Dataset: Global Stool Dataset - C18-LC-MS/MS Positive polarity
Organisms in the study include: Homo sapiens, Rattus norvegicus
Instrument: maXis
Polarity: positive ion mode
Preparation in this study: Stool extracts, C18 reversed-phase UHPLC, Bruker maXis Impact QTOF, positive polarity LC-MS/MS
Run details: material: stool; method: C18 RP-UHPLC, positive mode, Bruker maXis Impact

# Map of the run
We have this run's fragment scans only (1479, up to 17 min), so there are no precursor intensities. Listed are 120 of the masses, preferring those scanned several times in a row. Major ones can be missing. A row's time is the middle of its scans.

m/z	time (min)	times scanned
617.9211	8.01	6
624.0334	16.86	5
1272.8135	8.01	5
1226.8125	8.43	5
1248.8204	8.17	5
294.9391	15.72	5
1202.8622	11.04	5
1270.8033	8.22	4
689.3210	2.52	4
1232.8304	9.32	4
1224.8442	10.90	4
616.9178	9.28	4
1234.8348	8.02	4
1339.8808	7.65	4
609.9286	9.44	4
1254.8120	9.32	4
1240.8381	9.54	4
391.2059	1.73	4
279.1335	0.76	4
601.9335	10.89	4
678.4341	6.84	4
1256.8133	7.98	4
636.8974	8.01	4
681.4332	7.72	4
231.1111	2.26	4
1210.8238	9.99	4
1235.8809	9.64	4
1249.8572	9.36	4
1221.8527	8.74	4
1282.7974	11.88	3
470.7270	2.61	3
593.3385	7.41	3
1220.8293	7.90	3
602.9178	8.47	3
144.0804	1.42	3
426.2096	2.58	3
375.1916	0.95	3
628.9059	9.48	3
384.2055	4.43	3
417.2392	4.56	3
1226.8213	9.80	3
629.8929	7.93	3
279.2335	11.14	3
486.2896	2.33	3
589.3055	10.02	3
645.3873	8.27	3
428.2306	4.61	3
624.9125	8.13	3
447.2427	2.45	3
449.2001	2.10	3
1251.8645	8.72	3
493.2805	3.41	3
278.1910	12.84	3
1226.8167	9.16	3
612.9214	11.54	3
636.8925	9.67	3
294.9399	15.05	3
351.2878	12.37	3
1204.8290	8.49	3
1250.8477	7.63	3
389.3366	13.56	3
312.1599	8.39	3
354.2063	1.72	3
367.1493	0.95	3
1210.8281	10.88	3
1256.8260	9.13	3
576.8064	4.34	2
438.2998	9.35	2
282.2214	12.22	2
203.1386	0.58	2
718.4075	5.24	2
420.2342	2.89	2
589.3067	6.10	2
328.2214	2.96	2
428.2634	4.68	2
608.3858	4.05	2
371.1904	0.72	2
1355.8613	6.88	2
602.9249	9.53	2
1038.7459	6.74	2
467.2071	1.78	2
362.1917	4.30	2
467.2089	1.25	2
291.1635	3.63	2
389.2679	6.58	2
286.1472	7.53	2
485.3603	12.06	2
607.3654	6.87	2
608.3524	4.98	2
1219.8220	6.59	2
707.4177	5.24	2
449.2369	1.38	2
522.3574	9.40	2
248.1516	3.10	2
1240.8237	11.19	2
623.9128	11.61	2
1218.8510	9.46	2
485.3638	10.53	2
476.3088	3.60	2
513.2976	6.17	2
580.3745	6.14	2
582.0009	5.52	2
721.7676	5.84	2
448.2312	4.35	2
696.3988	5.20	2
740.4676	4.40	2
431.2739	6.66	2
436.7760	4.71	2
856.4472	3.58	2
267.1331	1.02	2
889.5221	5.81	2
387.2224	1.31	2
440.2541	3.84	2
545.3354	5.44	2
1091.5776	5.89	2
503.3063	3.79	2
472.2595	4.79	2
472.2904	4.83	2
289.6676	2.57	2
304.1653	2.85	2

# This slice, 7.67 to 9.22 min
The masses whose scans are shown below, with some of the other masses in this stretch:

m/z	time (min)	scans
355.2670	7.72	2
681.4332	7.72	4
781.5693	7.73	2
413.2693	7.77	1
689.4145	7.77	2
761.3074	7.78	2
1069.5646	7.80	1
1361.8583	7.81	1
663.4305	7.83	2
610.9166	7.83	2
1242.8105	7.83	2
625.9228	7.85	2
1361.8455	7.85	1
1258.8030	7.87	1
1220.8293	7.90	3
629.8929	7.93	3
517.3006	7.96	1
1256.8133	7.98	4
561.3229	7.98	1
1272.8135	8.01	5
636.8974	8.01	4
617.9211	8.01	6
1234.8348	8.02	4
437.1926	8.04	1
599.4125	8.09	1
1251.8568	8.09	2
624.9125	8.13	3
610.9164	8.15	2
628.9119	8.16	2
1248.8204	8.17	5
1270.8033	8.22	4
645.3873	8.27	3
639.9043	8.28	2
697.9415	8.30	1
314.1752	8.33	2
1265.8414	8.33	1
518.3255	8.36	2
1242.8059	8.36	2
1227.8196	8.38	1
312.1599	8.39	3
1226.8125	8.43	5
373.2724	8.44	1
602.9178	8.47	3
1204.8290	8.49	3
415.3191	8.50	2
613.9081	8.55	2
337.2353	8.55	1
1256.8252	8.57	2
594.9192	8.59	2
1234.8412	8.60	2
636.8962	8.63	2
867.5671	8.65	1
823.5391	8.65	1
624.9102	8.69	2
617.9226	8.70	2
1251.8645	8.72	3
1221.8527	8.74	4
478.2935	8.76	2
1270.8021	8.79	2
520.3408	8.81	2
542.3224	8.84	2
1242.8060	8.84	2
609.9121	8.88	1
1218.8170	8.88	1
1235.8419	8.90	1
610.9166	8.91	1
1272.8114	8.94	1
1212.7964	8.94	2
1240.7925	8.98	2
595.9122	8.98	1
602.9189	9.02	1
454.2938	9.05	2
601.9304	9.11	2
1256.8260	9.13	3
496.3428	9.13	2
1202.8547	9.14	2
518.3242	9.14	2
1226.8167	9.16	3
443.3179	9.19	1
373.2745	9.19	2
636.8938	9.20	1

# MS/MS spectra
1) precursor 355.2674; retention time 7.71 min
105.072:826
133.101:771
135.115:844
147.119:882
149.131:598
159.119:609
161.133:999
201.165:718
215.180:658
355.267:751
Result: Best ion formula, uncertain: C24H35O2+. Possibly formed in the source.
Assigned peaks: 105.072 C8H9+; 133.101 C10H13+; 135.115 C10H15+; 149.131 C11H17+; 161.133 C12H17+; 201.165 C15H21+; 215.180 C16H23+; 355.267 C24H35O2+ (precursor)

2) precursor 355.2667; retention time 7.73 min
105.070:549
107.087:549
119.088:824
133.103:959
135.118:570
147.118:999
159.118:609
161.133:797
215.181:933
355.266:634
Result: Best ion formula, uncertain: C24H35O2+. Likely class: Steroids and steroid derivatives. Possibly formed in the source.
Assigned peaks: 105.070 C8H9+; 107.087 C8H11+; 135.118 C10H15+; 147.118 C11H15+; 159.118 C12H15+; 161.133 C12H17+; 215.181 C16H23+; 355.266 C24H35O2+ (precursor)

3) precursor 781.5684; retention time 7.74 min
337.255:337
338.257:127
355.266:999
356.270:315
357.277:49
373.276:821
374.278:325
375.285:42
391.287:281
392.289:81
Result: Ion formula C48H77O8+; adduct and structure open. Likely class: Steroids and steroid derivatives.
Assigned peaks: 355.266 C24H35O2+; 357.277 C24H37O2+; 373.276 C24H37O3+; 375.285 C24H39O3+; 391.287 C24H39O4+

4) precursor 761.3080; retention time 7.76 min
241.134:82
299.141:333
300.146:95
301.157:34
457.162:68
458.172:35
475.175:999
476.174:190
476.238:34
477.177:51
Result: Likely formula C39H44N4O12 ([M+H]+, ion C39H45N4O12+). Likely class: Tetrapyrroles and derivatives.
Assigned peaks: 241.134 C15H17N2O+
Possible structures for C39H44N4O12 [M+H]+ (probability): Bilirubin glucuronide, C=CC1=C(C)C(=Cc2[nH]c(Cc3[nH]c(C=C4NC(=O)C(C)=C4C=C)c(C)c3CCC(=O)O)c(CCC(=O)OC3OC(C(=O)O)C(O)C(O)C3O)c2C)NC1=O (0.22); mono(glucosyluronic acid)bilirubin, C=CC1=C(C)C(=Cc2[nH]c(Cc3[nH]c(C=C4NC(=O)C(C)=C4C=C)c(C)c3CCC(=O)OC3OC(C(=O)O)C(O)C(O)C3O)c(CCC(=O)O)c2C)NC1=O (0.13); C=CC1=C(C)C(=Cc2[nH]c(Cc3[nH]c(C=C4NC(=O)C(C)=C4C=C)c(C)c3CCC(=O)O)c(CCC(=O)OC3C(O)OC(C(=O)O)C(O)C3O)c2C)NC1=O (0.12); C=CC1=C(C)C(=Cc2[nH]c(Cc3[nH]c(C=C4NC(=O)C(C)=C4C=C)c(C)c3CCC(=O)OC3C(O)C(O)OC(C(=O)O)C3O)c(CCC(=O)O)c2C)NC1=O (0.04); C=CC1=C(C)C(=Cc2[nH]c(Cc3[nH]c(C=C4NC(=O)C(C)=C4C=C)c(C)c3CCC(=O)O)c(CCC(=O)OC3C(O)C(O)OC(C(=O)O)C3O)c2C)NC1=O (0.03); not listed (0.46)

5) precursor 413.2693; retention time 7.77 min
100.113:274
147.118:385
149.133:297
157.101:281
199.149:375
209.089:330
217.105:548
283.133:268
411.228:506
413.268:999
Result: Best ion formula, uncertain: C24H38NaO4+. A better scan would help confirm this. Some main peaks are unassigned, so the spectrum may be mixed.

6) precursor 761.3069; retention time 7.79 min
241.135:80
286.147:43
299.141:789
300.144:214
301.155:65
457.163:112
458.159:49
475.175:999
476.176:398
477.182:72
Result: Likely formula C39H44N4O12 ([M+H]+, ion C39H45N4O12+). Likely class: Tetrapyrroles and derivatives.
Assigned peaks: 241.135 C15H17N2O+; 301.155 C17H21N2O3+
Possible structures for C39H44N4O12 [M+H]+ (probability): Bilirubin glucuronide, C=CC1=C(C)C(=Cc2[nH]c(Cc3[nH]c(C=C4NC(=O)C(C)=C4C=C)c(C)c3CCC(=O)O)c(CCC(=O)OC3OC(C(=O)O)C(O)C(O)C3O)c2C)NC1=O (0.22); mono(glucosyluronic acid)bilirubin, C=CC1=C(C)C(=Cc2[nH]c(Cc3[nH]c(C=C4NC(=O)C(C)=C4C=C)c(C)c3CCC(=O)OC3OC(C(=O)O)C(O)C(O)C3O)c(CCC(=O)O)c2C)NC1=O (0.13); C=CC1=C(C)C(=Cc2[nH]c(Cc3[nH]c(C=C4NC(=O)C(C)=C4C=C)c(C)c3CCC(=O)O)c(CCC(=O)OC3C(O)OC(C(=O)O)C(O)C3O)c2C)NC1=O (0.12); C=CC1=C(C)C(=Cc2[nH]c(Cc3[nH]c(C=C4NC(=O)C(C)=C4C=C)c(C)c3CCC(=O)OC3C(O)C(O)OC(C(=O)O)C3O)c(CCC(=O)O)c2C)NC1=O (0.04); C=CC1=C(C)C(=Cc2[nH]c(Cc3[nH]c(C=C4NC(=O)C(C)=C4C=C)c(C)c3CCC(=O)O)c(CCC(=O)OC3C(O)C(O)OC(C(=O)O)C3O)c2C)NC1=O (0.03); not listed (0.46)

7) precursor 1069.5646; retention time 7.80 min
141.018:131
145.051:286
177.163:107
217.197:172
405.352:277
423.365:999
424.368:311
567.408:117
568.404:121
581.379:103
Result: [M+H]+ of C54H84O21; a weak lead is Soyasaponin bg, CC1=C(O)C(=O)CC(OC2CC(C)(C)CC3C4=CCC5C6(C)CCC(OC7OC(C(=O)O)C(O)C(O)C7OC7OC(CO)C(O)C(O)C7OC7OC(C)C(O)C(O)C7O)C(C)(CO)C6CCC5(C)C4(C)CCC23C)O1 or something close to it.
Assigned peaks: 141.018 C6H5O4+; 145.051 C6H9O4+; 177.163 C13H21+; 217.197 C16H25+; 405.352 C30H45+; 423.365 C30H47O+

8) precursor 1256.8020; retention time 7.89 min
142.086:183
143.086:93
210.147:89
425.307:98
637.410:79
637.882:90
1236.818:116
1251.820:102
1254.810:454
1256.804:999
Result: Best ion formula, uncertain: C62H111KN11O13+.
Assigned peaks: 142.086 C7H12NO2+; 143.086 C11H11+; 1256.804 C62H111KN11O13+ (precursor)

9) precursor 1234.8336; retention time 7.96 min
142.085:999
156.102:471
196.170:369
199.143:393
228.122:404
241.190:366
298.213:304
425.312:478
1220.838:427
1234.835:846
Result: Best ion formula, uncertain: C62H112N11O14+.
Assigned peaks: 156.102 C8H14NO2+; 196.170 C12H22NO+; 1234.835 C62H112N11O14+ (precursor)
Possible structures for C62H111N11O14 [M+H]+ (probability): CC=CCC(C)C(O)C1C(=O)NC(C(C)O)C(=O)N(C)CC(=O)N(C)C(CC(C)C)C(=O)NC(C(C)C)C(=O)N(C)C(CC(C)C)C(=O)NC(C)C(=O)NC(C)C(=O)N(C)C(CC(C)CO)C(=O)N(C)C(CC(C)C)C(=O)N(C)C(C(C)C)C(=O)N1C (0.16); cyclosporin A metabolite M10, CC=CCC(C)C(O)C1C(=O)NC(CC)C(=O)N(C)CC(=O)N(C)C(CC(C)(C)O)C(=O)NC(C(C)C)C(=O)N(C)C(CC(C)C)C(=O)NC(C)C(=O)NC(C)C(=O)N(C)C(CC(C)(C)O)C(=O)N(C)C(CC(C)C)C(=O)N(C)C(C(C)C)C(=O)N1C (0.10); cyclosporin A metabolite M8, CCC1NC(=O)C(C(O)C(C)CC=CCO)N(C)C(=O)C(C(C)C)N(C)C(=O)C(CC(C)C)N(C)C(=O)C(CC(C)(C)O)N(C)C(=O)C(C)NC(=O)C(C)NC(=O)C(CC(C)C)N(C)C(=O)C(C(C)C)NC(=O)C(CC(C)C)N(C)C(=O)CN(C)C1=O (0.05); not listed (0.69)

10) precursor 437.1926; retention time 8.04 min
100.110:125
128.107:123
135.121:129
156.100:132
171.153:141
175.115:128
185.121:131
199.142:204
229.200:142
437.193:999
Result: Best ion formula, uncertain: C24H30NaO6+. A better scan would help confirm this. Some main peaks are unassigned, so the spectrum may be mixed.

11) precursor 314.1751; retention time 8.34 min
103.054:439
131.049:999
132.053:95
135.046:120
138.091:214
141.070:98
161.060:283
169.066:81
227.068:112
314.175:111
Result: Ion formula C19H24NO3+; adduct and structure open. Likely class: Benzodioxoles.
Assigned peaks: 103.054 C8H7+; 131.049 C9H7O+; 135.046 C8H7O2+; 138.091 C8H12NO+; 141.070 C11H9+; 161.060 C10H9O2+; 169.066 C12H9O+; 227.068 C14H11O3+ loss of C5H13N; 314.175 C19H24NO3+ (precursor)

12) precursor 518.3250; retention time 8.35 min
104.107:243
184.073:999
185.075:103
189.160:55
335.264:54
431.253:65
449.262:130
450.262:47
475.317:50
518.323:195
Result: Probably LPC 18:3, C26H48NO7P, as [M+H]+.
Assigned peaks: 104.107 C5H14NO+; 184.073 C5H15NO4P+; 431.253 C22H40O6P+ loss of C4H9NO; 449.262 C22H42O7P+ loss of C4H7N; 450.262 C21H41NO7P+ loss of C5H8; 475.317 C25H48O6P+ loss of HNCO; 518.323 C26H49NO7P+ (precursor)

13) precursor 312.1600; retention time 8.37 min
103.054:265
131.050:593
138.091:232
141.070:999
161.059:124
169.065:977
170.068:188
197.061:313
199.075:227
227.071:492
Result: Best ion formula, uncertain: C16H26NO3S+.
Assigned peaks: 103.054 C8H7+; 131.050 C9H7O+; 138.091 C8H12NO+; 141.070 C11H9+; 161.059 C10H9O2+; 169.065 C12H9O+; 197.061 C10H13O2S+

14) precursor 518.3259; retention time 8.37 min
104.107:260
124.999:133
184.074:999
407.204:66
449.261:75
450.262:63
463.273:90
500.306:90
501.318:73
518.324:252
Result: A weak lead: LPC 18:3, C26H48NO7P, [M+H]+.
Assigned peaks: 104.107 C5H14NO+; 124.999 C2H6O4P+; 449.261 C22H42O7P+ loss of C4H7N; 450.262 C21H41NO7P+ loss of C5H8; 518.324 C26H49NO7P+ (precursor)

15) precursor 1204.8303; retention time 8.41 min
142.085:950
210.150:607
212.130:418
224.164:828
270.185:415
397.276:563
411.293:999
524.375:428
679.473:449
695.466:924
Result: Best ion formula, uncertain: C61H110N11O13+.
Assigned peaks: 210.150 C12H20NO2+; 212.130 C11H18NO3+; 270.185 C18H24NO+
Possible structures for C61H109N11O13 [M+H]+ (probability): CC=CCC(C)C(O)C1C(=O)NC(CC)C(=O)N(C)CC(=O)N(C)C(C(C)CC)C(=O)NC(C(C)C)C(=O)N(C)C(CC(C)C)C(=O)NC(C)C(=O)NC(C)C(=O)NC(CC(C)(C)O)C(=O)N(C)C(CC(C)C)C(=O)N(C)C(C(C)C)C(=O)N1C (0.05); CC=CCC(C)C(O)C1C(=O)NC(CC)C(=O)N(C)CC(=O)N(C)C(CC(C)C)C(=O)NC(C(C)O)C(=O)N(C)C(CC(C)C)C(=O)NC(C)C(=O)NC(C)C(=O)N(C)C(CC(C)C)C(=O)N(C)C(CC(C)C)C(=O)N(C)C(C(C)C)C(=O)N1C (0.04); CC=CCC(C)C(O)C1C(=O)NC(CC)C(=O)N(C)C(OC)C(=O)N(C)C(CC(C)C)C(=O)NC(C(C)C)C(=O)N(C)C(CC(C)C)C(=O)NC(C)C(=O)NC(=O)N(C)C(CC(C)C)C(=O)N(C)C(CC(C)C)C(=O)N(C)C(C(C)C)C(=O)N1C (0.03); not listed (0.88)

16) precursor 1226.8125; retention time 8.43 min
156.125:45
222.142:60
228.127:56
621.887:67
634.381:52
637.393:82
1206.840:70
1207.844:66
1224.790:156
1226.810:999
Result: Best ion formula, uncertain: C61H109N11NaO13+. Another ion of the same compound would help confirm this.

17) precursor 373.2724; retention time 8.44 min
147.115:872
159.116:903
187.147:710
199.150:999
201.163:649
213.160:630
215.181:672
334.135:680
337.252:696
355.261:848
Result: Ion formula C24H37O3+; adduct and structure open. Likely class: Steroids and steroid derivatives.
Assigned peaks: 147.115 C11H15+; 159.116 C12H15+; 187.147 C14H19+; 199.150 C15H19+; 201.163 C15H21+; 215.181 C16H23+; 337.252 C24H33O+ loss of 2 H2O; 355.261 C24H35O2+ loss of H2O

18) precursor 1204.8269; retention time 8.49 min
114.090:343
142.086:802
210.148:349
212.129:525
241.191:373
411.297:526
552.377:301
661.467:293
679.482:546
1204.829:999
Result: [M+H]+ of C61H109N11O13; a weak lead is CC=CCC(C)C(O)C1C(=O)NC(CC)C(=O)N(C)CC(=O)N(C)C(C(C)CC)C(=O)NC(C(C)C)C(=O)N(C)C(CC(C)C)C(=O)NC(C)C(=O)NC(C)C(=O)NC(CC(C)(C)O)C(=O)N(C)C(CC(C)C)C(=O)N(C)C(C(C)C)C(=O)N1C or something close to it.
Assigned peaks: 114.090 C6H12NO+; 142.086 C7H12NO2+; 212.129 C11H18NO3+; 241.191 C13H25N2O2+; 1204.829 C61H110N11O13+ (precursor)
Possible structures for C61H109N11O13 [M+H]+ (probability): CC=CCC(C)C(O)C1C(=O)NC(CC)C(=O)N(C)CC(=O)N(C)C(C(C)CC)C(=O)NC(C(C)C)C(=O)N(C)C(CC(C)C)C(=O)NC(C)C(=O)NC(C)C(=O)NC(CC(C)(C)O)C(=O)N(C)C(CC(C)C)C(=O)N(C)C(C(C)C)C(=O)N1C (0.05); CC=CCC(C)C(O)C1C(=O)NC(CC)C(=O)N(C)C(OC)C(=O)N(C)C(CC(C)C)C(=O)NC(C(C)C)C(=O)N(C)C(CC(C)C)C(=O)NC(C)C(=O)NC(=O)N(C)C(CC(C)C)C(=O)N(C)C(CC(C)C)C(=O)N(C)C(C(C)C)C(=O)N1C (0.04); CC=CCC(C)C(O)C1C(=O)NC(CC)C(=O)N(C)CC(=O)N(C)C(CC(C)C)C(=O)NC(C(C)O)C(=O)N(C)C(CC(C)C)C(=O)NC(C)C(=O)NC(C)C(=O)N(C)C(CC(C)C)C(=O)N(C)C(CC(C)C)C(=O)N(C)C(C(C)C)C(=O)N1C (0.04); not listed (0.87)

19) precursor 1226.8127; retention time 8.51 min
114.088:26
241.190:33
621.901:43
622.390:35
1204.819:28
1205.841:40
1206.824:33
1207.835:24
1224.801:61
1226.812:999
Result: Appears at about the same time as scan 18, and together they fit one molecule, C61H109N11O13, as [M+H]+ there and [M+Na]+ here. So this ion is probably C61H109N11NaO13+.

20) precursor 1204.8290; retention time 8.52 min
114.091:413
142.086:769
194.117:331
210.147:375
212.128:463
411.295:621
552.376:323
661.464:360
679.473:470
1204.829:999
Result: Likely formula C61H109N11O13 ([M+H]+, ion C61H110N11O13+).
Assigned peaks: 114.091 C6H12NO+; 142.086 C7H12NO2+; 1204.829 C61H110N11O13+ (precursor)
Possible structures for C61H109N11O13 [M+H]+ (probability): CC=CCC(C)C(O)C1C(=O)NC(CC)C(=O)N(C)CC(=O)N(C)C(C(C)CC)C(=O)NC(C(C)C)C(=O)N(C)C(CC(C)C)C(=O)NC(C)C(=O)NC(C)C(=O)NC(CC(C)(C)O)C(=O)N(C)C(CC(C)C)C(=O)N(C)C(C(C)C)C(=O)N1C (0.16); CC=CCC(C)C(O)C1C(=O)NC(CC)C(=O)N(C)CC(=O)N(C)C(CC(C)C)C(=O)NC(C(C)O)C(=O)N(C)C(CC(C)C)C(=O)NC(C)C(=O)NC(C)C(=O)N(C)C(CC(C)C)C(=O)N(C)C(CC(C)C)C(=O)N(C)C(C(C)C)C(=O)N1C (0.06); CC=CCC(C)C(O)C1C(=O)NC(CC)C(=O)NCC(=O)N(C)C(CC(C)C)C(=O)NC(C(C)C)C(=O)N(C)C(CC(C)C)C(=O)NC(C)C(=O)NC(CO)C(=O)N(C)C(CC(C)C)C(=O)N(C)C(CC(C)C)C(=O)N(C)C(C(C)C)C(=O)N1C (0.05); cyclosporin A metabolite M13, CC=CCC(C)C(O)C1C(=O)NC(CC)C(=O)N(C)CC(=O)NC(CC(C)C)C(=O)NC(C(C)C)C(=O)N(C)C(CC(C)C)C(=O)NC(C)C(=O)NC(C)C(=O)N(C)C(CC(C)(C)O)C(=O)N(C)C(CC(C)C)C(=O)N(C)C(C(C)C)C(=O)N1C (0.05); CC=CCC(C)C(O)C1C(=O)NC(CC)C(=O)N(C)CC(=O)N(C)C(CC(C)C)C(=O)NC(C(C)C)C(=O)N(C)C(CC(C)C)C(=O)NC(C)C(=O)NC(C)C(=O)N(C)C(CC(C)C)C(=O)N(C)C(CC(C)C)C(=O)N(C)C(C(C)O)C(=O)N1C (0.03); not listed (0.65)

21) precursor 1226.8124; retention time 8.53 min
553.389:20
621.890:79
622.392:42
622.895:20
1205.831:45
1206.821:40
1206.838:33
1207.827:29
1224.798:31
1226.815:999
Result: Elutes with scan 18, and together they fit one molecule, C61H109N11O13, as [M+H]+ there and [M+Na]+ here. The ion is then C61H109N11NaO13+.

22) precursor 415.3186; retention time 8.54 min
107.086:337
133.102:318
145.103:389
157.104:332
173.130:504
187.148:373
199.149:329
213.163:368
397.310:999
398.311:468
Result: Likely trihydroxycholestanoic acid, CC(CCCC(C)C1CCC2C3C(O)CC4CC(O)CCC4(C)C3CC(O)C12C)C(=O)O or a close isomer (C27H46O5, [M+H-2H2O]+). Likely class: Steroids and steroid derivatives.
Assigned peaks: 107.086 C8H11+; 133.102 C10H13+; 145.103 C11H13+; 187.148 C14H19+; 199.149 C15H19+; 213.163 C16H21+; 397.310 C27H41O2+ loss of H2O
Possible structures for C27H46O5 [M+H-2H2O]+ (probability): trihydroxycholestanoic acid, CC(CCCC(C)C1CCC2C3C(O)CC4CC(O)CCC4(C)C3CC(O)C12C)C(=O)O (0.20); CC(CCCC(C)C1CC(O)C2C3C(O)CC4CC(O)CCC4(C)C3CCC12C)C(=O)O (0.06); CCC1C(O)C2C(CC(O)C3(C)C(C(C)CC(C)C(=O)O)CCC23)C2(C)CCC(O)CC12 (0.04); not listed (0.70)

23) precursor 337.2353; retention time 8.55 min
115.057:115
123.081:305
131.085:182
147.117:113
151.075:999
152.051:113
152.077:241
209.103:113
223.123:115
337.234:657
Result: Best ion formula, uncertain: C18H34NaO4+. Another ion of the same compound would help confirm this.
Assigned peaks: 123.081 C8H11O+; 131.085 C10H11+; 147.117 C11H15+; 151.075 C9H11O2+; 337.234 C18H34NaO4+ (precursor)

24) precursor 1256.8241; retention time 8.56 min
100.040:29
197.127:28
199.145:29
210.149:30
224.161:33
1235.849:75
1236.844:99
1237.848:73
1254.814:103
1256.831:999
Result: Best ion formula, uncertain: C62H111N11NaO14+. Another ion of the same compound would help confirm this.

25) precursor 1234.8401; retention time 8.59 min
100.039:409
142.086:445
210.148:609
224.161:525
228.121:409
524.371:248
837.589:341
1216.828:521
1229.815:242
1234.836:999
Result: Best ion formula, uncertain: C62H112N11O14+.
Assigned peaks: 100.039 C4H6NO2+; 142.086 C7H12NO2+; 1216.828 C62H110N11O13+ loss of H2O; 1234.836 C62H112N11O14+ (precursor)
Possible structures for C62H111N11O14 [M+H]+ (probability): CC=CCC(C)C(O)C1C(=O)NC(C(C)O)C(=O)N(C)CC(=O)N(C)C(CC(C)C)C(=O)NC(CC(C)C)C(=O)N(C)C(CC(C)C)C(=O)NC(C)C(=O)NC(C)C(=O)N(C)C(CC(C)CO)C(=O)NC(CC(C)C)C(=O)N(C)C(C(C)C)C(=O)N1C (0.06); CC=CCC(C)C(O)C1C(=O)NC(C(C)O)C(=O)N(C)CC(=O)N(C)C(CC(C)C)C(=O)NC(C(C)C)C(=O)N(C)C(CC(C)C)C(=O)NC(C)C(=O)NC(C)C(=O)N(C)C(CC(C)CO)C(=O)N(C)C(CC(C)C)C(=O)N(C)C(C(C)C)C(=O)N1C (0.06); cyclosporin A metabolite M26, CCC1NC(=O)C(C2OC(CCO)CC2C)N(C)C(=O)C(C(C)C)N(C)C(=O)C(CC(C)C)N(C)C(=O)C(CC(C)(C)O)N(C)C(=O)C(C)NC(=O)C(C)NC(=O)C(CC(C)C)N(C)C(=O)C(C(C)C)NC(=O)C(CC(C)C)N(C)C(=O)CN(C)C1=O (0.05); CC=CCC(C)C(O)C1C(=O)NC(C(C)O)C(=O)N(C)C(C)C(=O)N(C)C(C(C)OC)C(=O)NC(CC(C)C)C(=O)N(C)C(CC(C)C)C(=O)NC(C)C(=O)NC(C)C(=O)N(C)C(CC(C)C)C(=O)NC(CC(C)C)C(=O)N(C)C(C(C)C)C(=O)N1C (0.05); CC=CCC(C)C(O)C1C(=O)NC(CC)C(=O)N(C)CC(=O)N(C)C(CC(C)CO)C(=O)NC(C(C)C)C(=O)N(C)C(CC(C)CO)C(=O)NC(C)C(=O)NC(C)C(=O)N(C)C(CC(C)C)C(=O)N(C)C(CC(C)C)C(=O)N(C)C(C(C)C)C(=O)N1C (0.04); not listed (0.74)

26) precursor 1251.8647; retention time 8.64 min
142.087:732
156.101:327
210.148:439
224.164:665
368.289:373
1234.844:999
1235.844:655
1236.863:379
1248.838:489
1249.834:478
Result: Best ion formula, uncertain: C62H115N12O14+.
Assigned peaks: 142.087 C7H12NO2+; 1234.844 C62H112N11O14+ loss of NH3
Possible structures for C62H111N11O14 [M+NH4]+ (probability): CC=CCC(C)C(O)C1C(=O)NC(CC)C(=O)N(C)CC(=O)N(C)C(CC(C)(C)O)C(=O)NC(C(C)C)C(=O)N(C)C(CC(C)(C)O)C(=O)NC(C)C(=O)NC(C)C(=O)N(C)C(CC(C)C)C(=O)N(C)C(CC(C)C)C(=O)N(C)C(C(C)C)C(=O)N1C (0.20); cyclosporin A metabolite M10, CC=CCC(C)C(O)C1C(=O)NC(CC)C(=O)N(C)CC(=O)N(C)C(CC(C)(C)O)C(=O)NC(C(C)C)C(=O)N(C)C(CC(C)C)C(=O)NC(C)C(=O)NC(C)C(=O)N(C)C(CC(C)(C)O)C(=O)N(C)C(CC(C)C)C(=O)N(C)C(C(C)C)C(=O)N1C (0.08); CC=CCC(C)C(O)C1C(=O)NC(CC)C(=O)N(C)CC(=O)N(C)C(CC(C)CO)C(=O)NC(C(C)C)C(=O)N(C)C(CC(C)CO)C(=O)NC(C)C(=O)NC(C)C(=O)N(C)C(CC(C)C)C(=O)N(C)C(CC(C)C)C(=O)N(C)C(C(C)C)C(=O)N1C (0.07); CC=CCC(C)C(O)C1C(=O)NC(C(C)O)C(=O)N(C)CC(=O)N(C)C(CC(C)C)C(=O)NC(C(C)C)C(=O)N(C)C(CC(C)C)C(=O)NC(C)C(=O)NC(C)C(=O)N(C)C(CC(C)CO)C(=O)N(C)C(CC(C)C)C(=O)N(C)C(C(C)C)C(=O)N1C (0.05); CC=CCC(C)C(O)C1C(=O)NC(CC)C(=O)N(C)CC(=O)N(C)C(CC(C)(C)O)C(=O)NC(C(C)C)C(=O)N(C)C(CC(C)C)C(=O)NC(C)C(=O)NC(CO)C(=O)N(C)C(CC(C)C)C(=O)N(C)C(CC(C)C)C(=O)N(C)C(C(C)C)C(=O)N1C (0.04); not listed (0.56)

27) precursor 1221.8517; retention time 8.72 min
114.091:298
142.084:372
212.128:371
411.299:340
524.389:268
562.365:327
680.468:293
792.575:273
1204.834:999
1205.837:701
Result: Best ion formula, uncertain: C61H113N12O13+.
Assigned peaks: 114.091 C6H12NO+; 1204.834 C61H110N11O13+ loss of NH3
Possible structures for C61H109N11O13 [M+NH4]+ (probability): CC=CCC(C)C(O)C1C(=O)NC(CC)C(=O)N(C)CC(=O)N(C)C(CC(C)C)C(=O)NC(C(C)O)C(=O)N(C)C(CC(C)C)C(=O)NC(C)C(=O)NC(C)C(=O)N(C)C(CC(C)C)C(=O)N(C)C(CC(C)C)C(=O)N(C)C(C(C)C)C(=O)N1C (0.10); CC=CCC(C)C(O)C1C(=O)NC(C)C(=O)N(C)CC(=O)N(C)C(CC(C)CO)C(=O)NC(C(C)C)C(=O)N(C)C(CC(C)C)C(=O)NC(C)C(=O)NC(C)C(=O)N(C)C(CC(C)C)C(=O)N(C)C(CC(C)C)C(=O)N(C)C(C(C)C)C(=O)N1C (0.08); CC=CCC(C)C(O)C1C(=O)NC(CC)C(=O)N(C)CC(=O)N(C)C(CC(C)C)C(=O)NC(C(C)C)C(=O)N(C)C(CC(C)C)C(=O)NC(C)C(=O)NC(C)C(=O)N(C)C(CC(C)C)C(=O)N(C)C(CC(C)C)C(=O)N(C)C(C(C)O)C(=O)N1C (0.06); CC=CCC(C)C(O)C1C(=O)NC(CC)C(=O)N(C)CC(=O)N(C)C(C(C)CC)C(=O)NC(C(C)C)C(=O)N(C)C(CC(C)C)C(=O)NC(C)C(=O)NC(C)C(=O)NC(CC(C)(C)O)C(=O)N(C)C(CC(C)C)C(=O)N(C)C(C(C)C)C(=O)N1C (0.05); CC=CCC(C)C(O)C1C(=O)NC(CC)C(=O)N(C)CC(=O)N(C)C(C(C)CO)C(=O)NC(C(C)C)C(=O)N(C)C(CC(C)C)C(=O)NC(C)C(=O)NC(C)C(=O)N(C)C(CC(C)C)C(=O)N(C)C(CC(C)C)C(=O)N(C)C(C(C)C)C(=O)N1C (0.05); not listed (0.66)

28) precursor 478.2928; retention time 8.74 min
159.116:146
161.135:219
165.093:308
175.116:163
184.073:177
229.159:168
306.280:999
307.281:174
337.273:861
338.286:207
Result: Best ion formula, uncertain: C23H45NO7P+. Likely class: Glycerophospholipids.
Assigned peaks: 159.116 C12H15+; 184.073 C5H15NO4P+; 229.159 C16H21O+; 306.280 C20H36NO+; 337.273 C21H37O3+

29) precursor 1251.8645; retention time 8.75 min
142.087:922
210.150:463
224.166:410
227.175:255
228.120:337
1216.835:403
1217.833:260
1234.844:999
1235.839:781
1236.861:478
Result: Best ion formula, uncertain: C62H115N12O14+.
Assigned peaks: 142.087 C7H12NO2+; 210.150 C12H20NO2+; 224.166 C13H22NO2+; 1216.835 C62H110N11O13+ loss of H2O + NH3; 1234.844 C62H112N11O14+ loss of NH3; 1235.839 C61H111N12O14+ loss of CH4
Possible structures for C62H111N11O14 [M+NH4]+ (probability): CC=CCC(C)C(O)C1C(=O)NC(CC)C(=O)N(C)CC(=O)N(C)C(CC(C)(C)O)C(=O)NC(C(C)C)C(=O)N(C)C(CC(C)(C)O)C(=O)NC(C)C(=O)NC(C)C(=O)N(C)C(CC(C)C)C(=O)N(C)C(CC(C)C)C(=O)N(C)C(C(C)C)C(=O)N1C (0.08); cyclosporin A metabolite M10, CC=CCC(C)C(O)C1C(=O)NC(CC)C(=O)N(C)CC(=O)N(C)C(CC(C)(C)O)C(=O)NC(C(C)C)C(=O)N(C)C(CC(C)C)C(=O)NC(C)C(=O)NC(C)C(=O)N(C)C(CC(C)(C)O)C(=O)N(C)C(CC(C)C)C(=O)N(C)C(C(C)C)C(=O)N1C (0.07); CC=CCC(C)C(O)C1C(=O)NC(C(C)O)C(=O)N(C)CC(=O)N(C)C(CC(C)C)C(=O)NC(C(C)C)C(=O)N(C)C(CC(C)C)C(=O)NC(C)C(=O)NC(C)C(=O)N(C)C(CC(C)CO)C(=O)N(C)C(CC(C)C)C(=O)N(C)C(C(C)C)C(=O)N1C (0.05); CC=CCC(C)C(O)C1C(=O)NC(CC)C(=O)N(C)CC(=O)N(C)C(CC(C)CO)C(=O)NC(C(C)C)C(=O)N(C)C(CC(C)CO)C(=O)NC(C)C(=O)NC(C)C(=O)N(C)C(CC(C)C)C(=O)N(C)C(CC(C)C)C(=O)N(C)C(C(C)C)C(=O)N1C (0.04); cyclosporin A metabolite M8, CCC1NC(=O)C(C(O)C(C)CC=CCO)N(C)C(=O)C(C(C)C)N(C)C(=O)C(CC(C)C)N(C)C(=O)C(CC(C)(C)O)N(C)C(=O)C(C)NC(=O)C(C)NC(=O)C(CC(C)C)N(C)C(=O)C(C(C)C)NC(=O)C(CC(C)C)N(C)C(=O)CN(C)C1=O (0.04); not listed (0.72)

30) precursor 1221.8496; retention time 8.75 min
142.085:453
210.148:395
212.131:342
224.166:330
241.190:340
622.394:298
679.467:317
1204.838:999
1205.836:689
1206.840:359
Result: Best ion formula, uncertain: C61H113N12O13+.
Assigned peaks: 224.166 C13H22NO2+; 1204.838 C61H110N11O13+ loss of NH3
Possible structures for C61H109N11O13 [M+NH4]+ (probability): CC=CCC(C)C(O)C1C(=O)NC(CC)C(=O)N(C)CC(=O)N(C)C(CC(C)C)C(=O)NC(C(C)O)C(=O)N(C)C(CC(C)C)C(=O)NC(C)C(=O)NC(C)C(=O)N(C)C(CC(C)C)C(=O)N(C)C(CC(C)C)C(=O)N(C)C(C(C)C)C(=O)N1C (0.07); CC=CCC(C)C(O)C1C(=O)NC(C)C(=O)N(C)CC(=O)N(C)C(CC(C)CO)C(=O)NC(C(C)C)C(=O)N(C)C(CC(C)C)C(=O)NC(C)C(=O)NC(C)C(=O)N(C)C(CC(C)C)C(=O)N(C)C(CC(C)C)C(=O)N(C)C(C(C)C)C(=O)N1C (0.04); not listed (0.89)

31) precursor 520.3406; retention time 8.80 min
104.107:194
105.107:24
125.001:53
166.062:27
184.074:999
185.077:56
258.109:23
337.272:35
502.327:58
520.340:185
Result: Likely formula C26H50NO7P ([M+H]+, ion C26H51NO7P+). Likely class: Glycerophospholipids.
Assigned peaks: 104.107 C5H14NO+; 125.001 C2H6O4P+; 502.327 C26H49NO6P+ loss of H2O; 520.340 C26H51NO7P+ (precursor)

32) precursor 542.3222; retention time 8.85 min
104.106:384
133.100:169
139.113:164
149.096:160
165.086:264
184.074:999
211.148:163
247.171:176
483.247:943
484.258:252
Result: Elutes with scan 31, and together they fit one molecule, C26H50NO7P, as [M+H]+ there and [M+Na]+ here. That would make the ion C26H50NNaO7P+.
Assigned peaks: 104.106 C5H14NO+; 139.113 C9H15O+; 149.096 C10H13O+; 211.148 C16H19+; 247.171 C16H23O2+; 483.247 C23H41NaO7P+ loss of C3H9N

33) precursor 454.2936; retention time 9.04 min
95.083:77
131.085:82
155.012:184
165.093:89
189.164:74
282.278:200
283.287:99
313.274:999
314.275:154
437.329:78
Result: A weak lead: LPE 16:0, C21H44NO7P, [M+H]+.
Assigned peaks: 131.085 C10H11+; 189.164 C14H21+; 282.278 C18H36NO+; 313.274 C19H37O3+

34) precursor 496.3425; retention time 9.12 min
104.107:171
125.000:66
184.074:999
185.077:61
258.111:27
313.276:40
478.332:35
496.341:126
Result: Ion formula C24H51NO7P+; adduct and structure open. Likely class: Glycerophospholipids.
Assigned peaks: 104.107 C5H14NO+; 125.000 C2H6O4P+; 496.341 C24H51NO7P+ (precursor)

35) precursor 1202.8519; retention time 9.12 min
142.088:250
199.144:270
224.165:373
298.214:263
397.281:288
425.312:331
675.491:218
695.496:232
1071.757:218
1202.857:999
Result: Likely formula C62H111N11O12 ([M+H]+, ion C62H112N11O12+). Likely class: Peptidomimetics.
Assigned peaks: 199.144 C10H19N2O2+; 224.165 C13H22NO2+; 1202.857 C62H112N11O12+ (precursor)
Possible structures for C62H111N11O12 [M+H]+ (probability): Isocyclosporin A, CC=CCC(C)C1OC(=O)C(C(C)C)N(C)C(=O)C(CC(C)C)N(C)C(=O)C(CC(C)C)N(C)C(=O)C(C)NC(=O)C(C)NC(=O)C(CC(C)C)N(C)C(=O)C(C(C)C)NC(=O)C(CC(C)C)N(C)C(=O)CN(C)C(=O)C(CC)NC(=O)C1NC (0.14); CC=CCC(C)C(O)C1C(=O)NC(CC)C(=O)N(C)CC(=O)N(C)C(CCCC)C(=O)NC(C(C)C)C(=O)N(C)C(CC(C)C)C(=O)NC(C)C(=O)NC(C)C(=O)N(C)C(CC(C)C)C(=O)N(C)C(CC(C)C)C(=O)N(C)C(C(C)C)C(=O)N1C (0.04); CC=CCC(C)C(O)C1NC(=O)C(C(C)C)N(C)C(=O)C(CC(C)C)N(C)C(=O)C(CC(C)C)N(C)C(=O)C(C)NC(=O)C(C)NC(=O)C(CC(C)C)N(C)C(=O)C(C(C)C)NC(=O)C(CC(C)C)N(C)C(=O)CN(C)C(=O)C(C(C)C)NC1=O (0.03); CC=CCC(C)C(O)C1C(=O)NC(CC)C(=O)N(C)CC(=O)N(C)C(C(C)CC)C(=O)NC(C(C)C)C(=O)N(C)C(CC(C)C)C(=O)NC(C)C(=O)NC(C)C(=O)N(C)C(CC(C)C)C(=O)N(C)C(CC(C)C)C(=O)N(C)C(C(C)C)C(=O)N1C (0.03); not listed (0.76)

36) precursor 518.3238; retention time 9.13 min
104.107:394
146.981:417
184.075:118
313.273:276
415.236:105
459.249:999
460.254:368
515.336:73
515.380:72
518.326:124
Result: Lipid LPC 16:0 (C24H50NO7P, [M+Na]+); chains and positions are not fixed.
Assigned peaks: 104.107 C5H14NO+; 146.981 C2H5NaO4P+; 313.273 C19H37O3+; 459.249 C21H41NaO7P+ loss of C3H9N; 518.326 C24H50NNaO7P+ (precursor)

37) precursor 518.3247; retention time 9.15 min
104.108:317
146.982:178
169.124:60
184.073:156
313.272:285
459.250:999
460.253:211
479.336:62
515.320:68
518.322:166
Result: Lipid LPC 16:0 (C24H50NO7P, [M+Na]+); chains and positions are not fixed.
Assigned peaks: 104.108 C5H14NO+; 146.982 C2H5NaO4P+; 169.124 C10H17O2+; 313.272 C19H37O3+; 459.250 C21H41NaO7P+ loss of C3H9N; 518.322 C24H50NNaO7P+ (precursor)

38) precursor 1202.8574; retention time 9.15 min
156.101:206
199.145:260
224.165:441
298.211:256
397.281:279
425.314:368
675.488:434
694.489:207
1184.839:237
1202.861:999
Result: Likely formula C62H111N11O12 ([M+H]+, ion C62H112N11O12+). Likely class: Peptidomimetics.
Assigned peaks: 156.101 C8H14NO2+; 199.145 C10H19N2O2+; 224.165 C13H22NO2+; 1184.839 C62H110N11O11+ loss of H2O; 1202.861 C62H112N11O12+ (precursor)
Possible structures for C62H111N11O12 [M+H]+ (probability): Isocyclosporin A, CC=CCC(C)C1OC(=O)C(C(C)C)N(C)C(=O)C(CC(C)C)N(C)C(=O)C(CC(C)C)N(C)C(=O)C(C)NC(=O)C(C)NC(=O)C(CC(C)C)N(C)C(=O)C(C(C)C)NC(=O)C(CC(C)C)N(C)C(=O)CN(C)C(=O)C(CC)NC(=O)C1NC (0.13); not listed (0.87)

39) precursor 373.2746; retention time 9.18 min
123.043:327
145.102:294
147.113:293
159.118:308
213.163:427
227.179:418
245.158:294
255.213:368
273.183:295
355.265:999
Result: Ion formula C24H37O3+; adduct and structure open. Likely class: Steroids and steroid derivatives.
Assigned peaks: 123.043 C7H7O2+; 145.102 C11H13+; 159.118 C12H15+; 213.163 C16H21+; 227.179 C17H23+; 255.213 C19H27+; 273.183 C18H25O2+; 355.265 C24H35O2+ loss of H2O

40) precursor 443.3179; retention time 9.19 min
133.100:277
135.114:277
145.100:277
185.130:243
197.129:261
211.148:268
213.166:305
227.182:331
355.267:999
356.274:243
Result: Best ion formula, uncertain: C28H43O4+. A better scan would help confirm this.
Assigned peaks: 133.100 C10H13+; 145.100 C11H13+; 211.148 C16H19+; 213.166 C16H21+; 355.267 C24H35O2+ loss of C4H8O2

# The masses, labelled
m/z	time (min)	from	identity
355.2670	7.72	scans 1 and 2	tentatively C24H35O2+
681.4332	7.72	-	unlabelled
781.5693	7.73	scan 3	C48H77O8+
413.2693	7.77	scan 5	tentatively C24H38NaO4+ (the spectrum may be mixed)
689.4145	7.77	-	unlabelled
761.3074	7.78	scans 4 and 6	probably C39H44N4O12 [M+H]+
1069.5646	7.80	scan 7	tentatively Soyasaponin bg or an isomer, C54H84O21 [M+H]+
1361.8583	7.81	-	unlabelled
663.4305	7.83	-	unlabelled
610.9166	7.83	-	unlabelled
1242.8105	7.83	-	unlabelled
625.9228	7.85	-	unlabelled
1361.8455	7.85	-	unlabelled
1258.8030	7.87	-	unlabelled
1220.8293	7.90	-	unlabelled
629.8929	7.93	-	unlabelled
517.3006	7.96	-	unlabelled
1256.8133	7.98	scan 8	tentatively C62H111KN11O13+
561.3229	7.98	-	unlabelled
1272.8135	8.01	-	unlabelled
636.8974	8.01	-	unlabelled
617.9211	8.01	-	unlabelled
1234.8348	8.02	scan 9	tentatively C62H112N11O14+
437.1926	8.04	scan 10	tentatively C24H30NaO6+ (the spectrum may be mixed)
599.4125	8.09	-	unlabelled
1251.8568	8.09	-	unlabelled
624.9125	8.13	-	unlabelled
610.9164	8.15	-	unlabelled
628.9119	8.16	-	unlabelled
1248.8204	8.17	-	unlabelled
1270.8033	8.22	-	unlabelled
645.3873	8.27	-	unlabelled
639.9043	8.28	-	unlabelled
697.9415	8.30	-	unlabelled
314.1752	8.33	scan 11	C19H24NO3+
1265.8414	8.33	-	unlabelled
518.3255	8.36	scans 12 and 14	likely LPC 18:3, C26H48NO7P [M+H]+
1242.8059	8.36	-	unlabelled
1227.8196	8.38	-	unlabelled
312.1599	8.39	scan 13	tentatively C16H26NO3S+
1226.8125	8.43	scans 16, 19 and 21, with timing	probably [M+Na]+ of the molecule that gives 1204.8290 (C61H109N11O13)
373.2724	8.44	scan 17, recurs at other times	C24H37O3+ (perhaps background, or a peak's tail)
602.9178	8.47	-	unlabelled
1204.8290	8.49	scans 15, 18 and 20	tentatively CC=CCC(C)C(O)C1C(=O)NC(CC)C(=O)N(C)CC(=O)N(C)C(C(C)CC)C(=O)NC(C(C)C)C(=O)N(C)C(CC(C)C)C(=O)NC(C)C(=O)NC(C)C(=O)NC(CC(C)(C)O)C(=O)N(C)C(CC(C)C)C(=O)N(C)C(C(C)C)C(=O)N1C or an isomer, C61H109N11O13 [M+H]+
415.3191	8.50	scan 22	likely trihydroxycholestanoic acid or an isomer, C27H46O5 [M+H-2H2O]+
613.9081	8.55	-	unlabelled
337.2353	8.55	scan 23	tentatively C18H34NaO4+
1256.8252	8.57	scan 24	tentatively C62H111N11NaO14+
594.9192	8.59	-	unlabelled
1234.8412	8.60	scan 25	tentatively C62H112N11O14+
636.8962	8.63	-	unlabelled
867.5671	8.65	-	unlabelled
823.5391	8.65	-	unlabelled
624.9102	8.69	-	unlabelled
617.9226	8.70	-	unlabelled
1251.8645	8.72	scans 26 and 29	tentatively C62H115N12O14+
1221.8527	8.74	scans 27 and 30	tentatively C61H113N12O13+
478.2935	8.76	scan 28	tentatively C23H45NO7P+
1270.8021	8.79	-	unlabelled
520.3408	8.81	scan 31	probably C26H50NO7P [M+H]+
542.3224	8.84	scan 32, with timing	probably [M+Na]+ of the molecule that gives 520.3408 (C26H50NO7P)
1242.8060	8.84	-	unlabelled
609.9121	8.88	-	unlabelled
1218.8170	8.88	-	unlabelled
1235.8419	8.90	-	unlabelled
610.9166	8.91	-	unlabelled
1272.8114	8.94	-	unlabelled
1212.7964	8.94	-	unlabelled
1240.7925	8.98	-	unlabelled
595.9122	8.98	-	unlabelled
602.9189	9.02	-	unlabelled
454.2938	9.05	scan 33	tentatively LPE 16:0, C21H44NO7P [M+H]+
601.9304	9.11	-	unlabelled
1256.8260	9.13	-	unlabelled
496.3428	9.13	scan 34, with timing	probably [M+H]+ of the molecule that gives 518.3242 (LPC 16:0)
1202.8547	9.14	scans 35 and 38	probably C62H111N11O12 [M+H]+
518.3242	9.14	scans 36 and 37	LPC 16:0, C24H50NO7P [M+Na]+
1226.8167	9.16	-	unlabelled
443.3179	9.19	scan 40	tentatively C28H43O4+
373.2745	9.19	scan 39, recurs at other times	C24H37O3+ (perhaps background, or a peak's tail)
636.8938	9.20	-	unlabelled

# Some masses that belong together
- At 8.49 min, 2 masses probably come from one molecule, tentatively CC=CCC(C)C(O)C1C(=O)NC(CC)C(=O)N(C)CC(=O)N(C)C(C(C)CC)C(=O)NC(C(C)C)C(=O)N(C)C(CC(C)C)C(=O)NC(C)C(=O)NC(C)C(=O)NC(CC(C)(C)O)C(=O)N(C)C(CC(C)C)C(=O)N(C)C(C(C)C)C(=O)N1C or an isomer (C61H109N11O13): 1204.8290 [M+H]+ and 1226.8125 [M+Na]+.
- At 8.81 min, 2 masses probably come from one molecule, C26H50NO7P: 520.3408 [M+H]+ and 542.3224 [M+Na]+.
- At 9.14 min, 2 masses probably come from one molecule, LPC 16:0 (C24H50NO7P): 518.3242 [M+Na]+ and 496.3428 [M+H]+.